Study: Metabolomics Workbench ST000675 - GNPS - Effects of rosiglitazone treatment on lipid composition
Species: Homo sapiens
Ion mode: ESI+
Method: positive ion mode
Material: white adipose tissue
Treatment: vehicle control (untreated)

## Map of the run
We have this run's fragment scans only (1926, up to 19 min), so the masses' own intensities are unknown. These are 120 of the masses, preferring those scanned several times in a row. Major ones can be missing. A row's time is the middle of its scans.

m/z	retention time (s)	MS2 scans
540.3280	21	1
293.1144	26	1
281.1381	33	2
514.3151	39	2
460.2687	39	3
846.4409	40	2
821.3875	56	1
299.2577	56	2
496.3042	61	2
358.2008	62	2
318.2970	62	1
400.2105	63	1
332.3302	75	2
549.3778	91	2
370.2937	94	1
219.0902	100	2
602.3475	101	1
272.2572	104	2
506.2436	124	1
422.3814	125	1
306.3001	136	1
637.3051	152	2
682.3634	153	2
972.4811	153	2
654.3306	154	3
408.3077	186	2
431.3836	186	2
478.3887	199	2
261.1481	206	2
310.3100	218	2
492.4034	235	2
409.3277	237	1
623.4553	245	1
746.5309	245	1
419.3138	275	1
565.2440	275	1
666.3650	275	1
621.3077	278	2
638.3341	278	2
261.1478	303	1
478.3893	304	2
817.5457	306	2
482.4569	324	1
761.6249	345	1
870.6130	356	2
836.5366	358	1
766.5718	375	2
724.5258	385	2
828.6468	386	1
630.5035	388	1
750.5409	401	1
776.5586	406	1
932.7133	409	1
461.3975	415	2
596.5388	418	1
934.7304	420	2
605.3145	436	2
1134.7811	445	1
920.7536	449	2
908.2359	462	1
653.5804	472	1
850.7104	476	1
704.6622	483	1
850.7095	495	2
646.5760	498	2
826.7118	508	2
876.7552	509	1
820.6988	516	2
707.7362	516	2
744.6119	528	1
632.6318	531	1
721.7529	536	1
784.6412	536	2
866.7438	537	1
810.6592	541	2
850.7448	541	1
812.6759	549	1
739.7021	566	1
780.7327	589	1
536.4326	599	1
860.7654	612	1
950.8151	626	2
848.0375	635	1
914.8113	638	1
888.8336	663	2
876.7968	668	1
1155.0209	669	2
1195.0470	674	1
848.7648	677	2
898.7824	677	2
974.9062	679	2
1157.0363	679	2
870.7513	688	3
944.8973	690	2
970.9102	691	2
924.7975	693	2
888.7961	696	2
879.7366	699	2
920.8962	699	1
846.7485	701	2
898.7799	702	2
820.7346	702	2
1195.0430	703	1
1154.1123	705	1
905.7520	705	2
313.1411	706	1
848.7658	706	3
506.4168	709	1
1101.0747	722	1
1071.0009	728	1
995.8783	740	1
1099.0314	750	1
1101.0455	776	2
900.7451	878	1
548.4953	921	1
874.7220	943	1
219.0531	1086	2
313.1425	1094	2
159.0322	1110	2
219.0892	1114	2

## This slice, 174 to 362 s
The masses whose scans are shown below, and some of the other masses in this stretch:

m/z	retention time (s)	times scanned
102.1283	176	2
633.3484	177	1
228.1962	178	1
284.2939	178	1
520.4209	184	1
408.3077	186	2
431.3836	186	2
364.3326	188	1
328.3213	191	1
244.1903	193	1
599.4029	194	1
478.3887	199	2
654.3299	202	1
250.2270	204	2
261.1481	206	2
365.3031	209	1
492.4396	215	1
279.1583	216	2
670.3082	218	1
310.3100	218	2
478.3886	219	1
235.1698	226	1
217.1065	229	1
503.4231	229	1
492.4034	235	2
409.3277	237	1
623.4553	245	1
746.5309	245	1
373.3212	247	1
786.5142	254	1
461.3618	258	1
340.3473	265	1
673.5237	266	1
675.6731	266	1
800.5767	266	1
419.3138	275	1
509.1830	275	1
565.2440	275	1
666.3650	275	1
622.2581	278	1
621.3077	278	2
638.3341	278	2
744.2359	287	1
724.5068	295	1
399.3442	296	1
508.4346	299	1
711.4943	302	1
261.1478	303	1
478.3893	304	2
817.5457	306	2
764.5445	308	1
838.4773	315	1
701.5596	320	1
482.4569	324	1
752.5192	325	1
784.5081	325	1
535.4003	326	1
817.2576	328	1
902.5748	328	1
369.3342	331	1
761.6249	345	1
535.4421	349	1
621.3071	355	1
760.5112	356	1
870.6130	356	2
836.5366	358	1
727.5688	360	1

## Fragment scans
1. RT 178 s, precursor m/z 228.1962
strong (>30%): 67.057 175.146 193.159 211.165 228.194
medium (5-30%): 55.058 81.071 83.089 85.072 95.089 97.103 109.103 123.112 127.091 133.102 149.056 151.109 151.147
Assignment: By mass alone: 81.071 C6H9+. No formula scored well. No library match.

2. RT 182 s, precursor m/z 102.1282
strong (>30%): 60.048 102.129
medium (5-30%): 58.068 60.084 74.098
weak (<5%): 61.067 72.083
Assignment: Ion formula probably C6H16N+.

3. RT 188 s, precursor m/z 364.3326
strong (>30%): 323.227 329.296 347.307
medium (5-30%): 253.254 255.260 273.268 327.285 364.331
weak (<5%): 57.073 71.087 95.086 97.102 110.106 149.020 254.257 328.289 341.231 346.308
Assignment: Mass differences fit NH3 to 347.307, H2O + NH3 to 329.296. No formula scored well. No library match.

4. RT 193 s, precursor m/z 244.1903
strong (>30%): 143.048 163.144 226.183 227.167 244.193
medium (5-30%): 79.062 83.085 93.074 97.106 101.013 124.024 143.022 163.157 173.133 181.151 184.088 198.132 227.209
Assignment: Composition C13H26NO3+; not identified further.

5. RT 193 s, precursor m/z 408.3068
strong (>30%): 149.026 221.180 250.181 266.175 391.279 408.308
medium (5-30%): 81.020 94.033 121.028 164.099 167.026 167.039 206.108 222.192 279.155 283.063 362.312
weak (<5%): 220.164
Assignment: Ion formula probably C24H42NO4+. This scan alone may not settle the call.

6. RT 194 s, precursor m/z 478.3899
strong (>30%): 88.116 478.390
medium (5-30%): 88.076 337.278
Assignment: Composition C29H52NO4+; not identified further. This scan alone may not settle the call.

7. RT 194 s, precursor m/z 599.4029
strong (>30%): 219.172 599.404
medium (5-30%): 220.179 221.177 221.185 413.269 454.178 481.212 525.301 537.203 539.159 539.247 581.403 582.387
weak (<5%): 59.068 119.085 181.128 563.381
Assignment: By mass alone: 119.085 C9H11+. No formula scored well. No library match.

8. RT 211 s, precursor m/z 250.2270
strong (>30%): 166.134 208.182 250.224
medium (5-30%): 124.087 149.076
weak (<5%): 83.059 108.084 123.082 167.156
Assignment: Mass differences fit C3H6 to 208.182. Formula candidates: C15H28N3+, score 0.73. The first would be C15H27N3 as [M+H]+. Under C15H28N3+: peaks explained: 208.182 C12H22N3+, 166.134 C9H16N3+, 124.087 C6H10N3+. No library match.

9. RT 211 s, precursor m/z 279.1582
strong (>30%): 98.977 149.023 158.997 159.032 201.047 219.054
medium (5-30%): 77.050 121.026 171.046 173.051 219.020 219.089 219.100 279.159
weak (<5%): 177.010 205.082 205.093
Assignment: Probably not a sample metabolite as such: calcium adduct ion, CaC10H27N2O4+.

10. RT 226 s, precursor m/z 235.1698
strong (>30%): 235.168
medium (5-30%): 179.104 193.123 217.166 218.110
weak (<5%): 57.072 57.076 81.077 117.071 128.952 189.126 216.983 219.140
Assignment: Ion formula probably C15H23O2+.

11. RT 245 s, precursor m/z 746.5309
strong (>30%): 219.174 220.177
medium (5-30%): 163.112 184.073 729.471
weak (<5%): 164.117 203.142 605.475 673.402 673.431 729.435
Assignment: Ion formula probably C47H72NO6+.
Peaks: 163.112: C11H15O+; 219.174: C15H23O+

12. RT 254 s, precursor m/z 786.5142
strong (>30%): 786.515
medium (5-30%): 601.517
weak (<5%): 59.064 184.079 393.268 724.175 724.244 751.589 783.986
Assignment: Ion formula probably C46H68N5O6+. Another ion of the same compound would help confirm this.
Peaks: 393.268: C24H33N4O+; 601.517: C40H65N4+; 786.515: C46H68N5O6+ (precursor)

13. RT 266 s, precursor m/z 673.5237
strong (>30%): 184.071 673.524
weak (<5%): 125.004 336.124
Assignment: Composition C37H74N2O6P+; not identified further. This scan alone may not settle the call.

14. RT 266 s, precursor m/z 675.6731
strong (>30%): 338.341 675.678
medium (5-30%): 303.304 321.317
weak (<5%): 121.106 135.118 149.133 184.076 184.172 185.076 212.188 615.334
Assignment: Composition C44H87N2O2+; not identified further. Class: Fatty Acyls.
Peaks: 303.304: C22H39+; 321.317: C22H41O+; 338.341: C22H44NO+; 675.678: C44H87N2O2+ (precursor)

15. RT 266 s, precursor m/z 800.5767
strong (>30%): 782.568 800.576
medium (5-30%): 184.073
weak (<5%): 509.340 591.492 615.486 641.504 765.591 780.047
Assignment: A weak lead: PC 36:3;O, C44H82NO9P, [M+H]+.
Peaks: 184.073: C5H15NO4P+; 782.568: C44H81NO8P+ (H2O lost); 800.576: C44H83NO9P+ (precursor)

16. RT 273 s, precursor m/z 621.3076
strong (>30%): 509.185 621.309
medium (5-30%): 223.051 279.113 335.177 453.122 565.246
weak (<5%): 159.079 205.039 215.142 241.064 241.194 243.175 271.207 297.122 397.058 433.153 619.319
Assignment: Ion C33H51O7P2+, likely [M+H]+ of C33H50O7P2; structure open. Class: Benzene and substituted derivatives.
Peaks: 215.142: C15H19O+; 271.207: C19H27O+; 397.058: C17H19O7P2+; 433.153: C19H31O7P2+; 453.122: C21H27O7P2+; 509.185: C25H35O7P2+; 565.246: C29H43O7P2+ (C4H8 lost); 621.309: C33H51O7P2+ (precursor)

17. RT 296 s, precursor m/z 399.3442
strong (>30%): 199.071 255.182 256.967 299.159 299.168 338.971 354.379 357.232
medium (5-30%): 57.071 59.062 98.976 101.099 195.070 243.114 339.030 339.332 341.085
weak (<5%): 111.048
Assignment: Composition C27H44NO+; not identified further. What was isolated is the M+1 isotope of that ion.

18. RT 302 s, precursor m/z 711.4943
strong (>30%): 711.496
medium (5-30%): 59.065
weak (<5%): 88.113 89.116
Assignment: Ion formula probably C40H72O8P+. Another ion of the same compound would help confirm this.

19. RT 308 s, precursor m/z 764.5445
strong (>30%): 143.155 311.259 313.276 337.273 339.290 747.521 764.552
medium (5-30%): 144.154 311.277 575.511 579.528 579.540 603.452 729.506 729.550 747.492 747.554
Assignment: Mass differences fit NH3 to 747.521. By mass alone: 143.155 C8H19N2+. No formula scored well. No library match.

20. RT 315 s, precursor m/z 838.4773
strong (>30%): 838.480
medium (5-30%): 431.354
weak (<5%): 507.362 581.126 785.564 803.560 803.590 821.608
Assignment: Ion formula probably C48H69KN3O7+. Another ion of the same compound would help confirm this.

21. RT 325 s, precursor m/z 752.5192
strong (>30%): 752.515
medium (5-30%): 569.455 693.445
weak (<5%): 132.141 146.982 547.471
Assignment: Ion C40H76NNaO8P+, likely [M+Na]+ of C40H76NO8P; structure open. Class: Glycerophospholipids.
Peaks: 146.982: C2H5NaO4P+; 693.445: C37H67NaO8P+ (C3H9N lost); 752.515: C40H76NNaO8P+ (precursor)

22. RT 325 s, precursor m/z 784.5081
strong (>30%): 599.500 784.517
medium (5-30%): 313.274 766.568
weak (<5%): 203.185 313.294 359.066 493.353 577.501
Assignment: phosphatidylserine; PS 36:4; C42H74NO10P; [M+H]+.
Peaks: 313.274: C19H37O3+; 784.517: C42H75NO10P+ (precursor)

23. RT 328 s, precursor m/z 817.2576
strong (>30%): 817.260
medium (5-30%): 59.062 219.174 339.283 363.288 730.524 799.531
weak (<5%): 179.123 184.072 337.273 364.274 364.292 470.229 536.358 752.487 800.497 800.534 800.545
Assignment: By mass alone: 59.062 C2H7N2+. No formula scored well. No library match.

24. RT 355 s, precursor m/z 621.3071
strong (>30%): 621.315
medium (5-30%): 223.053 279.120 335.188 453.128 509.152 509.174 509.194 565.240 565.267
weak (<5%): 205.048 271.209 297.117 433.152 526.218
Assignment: Ion formula probably C33H51O7P2+. This spectrum alone may not be enough to confirm it.

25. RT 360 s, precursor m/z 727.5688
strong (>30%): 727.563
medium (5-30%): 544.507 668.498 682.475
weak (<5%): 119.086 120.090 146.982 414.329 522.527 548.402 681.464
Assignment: Mass differences fit C3H9N to 668.498. By mass alone: 119.086 C9H11+. No formula scored well. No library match.

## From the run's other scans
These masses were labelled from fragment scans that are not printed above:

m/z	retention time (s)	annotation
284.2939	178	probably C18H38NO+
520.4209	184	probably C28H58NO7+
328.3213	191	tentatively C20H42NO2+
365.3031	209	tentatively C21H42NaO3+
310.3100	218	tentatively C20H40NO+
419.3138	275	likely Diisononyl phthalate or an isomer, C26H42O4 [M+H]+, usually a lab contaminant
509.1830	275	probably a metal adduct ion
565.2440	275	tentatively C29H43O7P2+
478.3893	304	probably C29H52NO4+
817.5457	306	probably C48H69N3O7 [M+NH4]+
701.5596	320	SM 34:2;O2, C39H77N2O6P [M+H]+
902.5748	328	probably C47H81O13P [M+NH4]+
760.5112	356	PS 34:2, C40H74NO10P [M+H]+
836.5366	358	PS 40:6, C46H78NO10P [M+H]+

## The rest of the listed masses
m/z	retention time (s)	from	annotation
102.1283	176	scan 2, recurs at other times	tentatively C6H16N+ (perhaps background, or a peak's tail)
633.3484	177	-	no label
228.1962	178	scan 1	no label
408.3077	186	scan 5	tentatively C24H42NO4+
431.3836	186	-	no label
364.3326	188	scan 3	no label
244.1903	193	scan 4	probably C13H26NO3+
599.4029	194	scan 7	no label
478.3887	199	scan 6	probably C29H52NO4+
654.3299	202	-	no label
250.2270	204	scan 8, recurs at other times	no label (perhaps background, or a peak's tail)
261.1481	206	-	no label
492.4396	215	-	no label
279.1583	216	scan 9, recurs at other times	probably a calcium adduct ion (perhaps background, or a peak's tail)
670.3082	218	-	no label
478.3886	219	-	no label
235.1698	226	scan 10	tentatively C15H23O2+
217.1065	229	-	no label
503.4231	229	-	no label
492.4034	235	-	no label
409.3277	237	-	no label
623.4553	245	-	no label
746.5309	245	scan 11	tentatively C47H72NO6+
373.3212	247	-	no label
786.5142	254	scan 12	tentatively C46H68N5O6+
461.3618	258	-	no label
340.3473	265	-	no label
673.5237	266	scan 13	probably C37H74N2O6P+
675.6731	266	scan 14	C44H87N2O2+
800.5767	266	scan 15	tentatively PC 36:3;O, C44H82NO9P [M+H]+
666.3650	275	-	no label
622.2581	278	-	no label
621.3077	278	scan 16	probably C33H50O7P2 [M+H]+
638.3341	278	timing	probably [M+NH4]+ of the molecule that gives 621.3077 (C33H50O7P2)
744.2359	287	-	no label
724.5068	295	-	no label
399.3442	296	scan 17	perhaps an isotope peak of C27H44NO+
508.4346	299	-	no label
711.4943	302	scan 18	tentatively C40H72O8P+
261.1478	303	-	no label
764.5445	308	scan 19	no label
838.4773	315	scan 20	tentatively C48H69KN3O7+
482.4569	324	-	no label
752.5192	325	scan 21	probably C40H76NO8P [M+Na]+
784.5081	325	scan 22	PS 36:4, C42H74NO10P [M+H]+
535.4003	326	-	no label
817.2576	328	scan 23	no label
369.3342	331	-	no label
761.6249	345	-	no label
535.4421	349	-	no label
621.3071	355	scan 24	tentatively C33H51O7P2+
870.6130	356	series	probably a PEG-type polymer or detergent, in a series 44.026 Da apart in neutral mass
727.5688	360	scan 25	no label

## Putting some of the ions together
- At 278 s, 2 masses probably come from one molecule, C33H50O7P2: 621.3077 [M+H]+ and 638.3341 [M+NH4]+.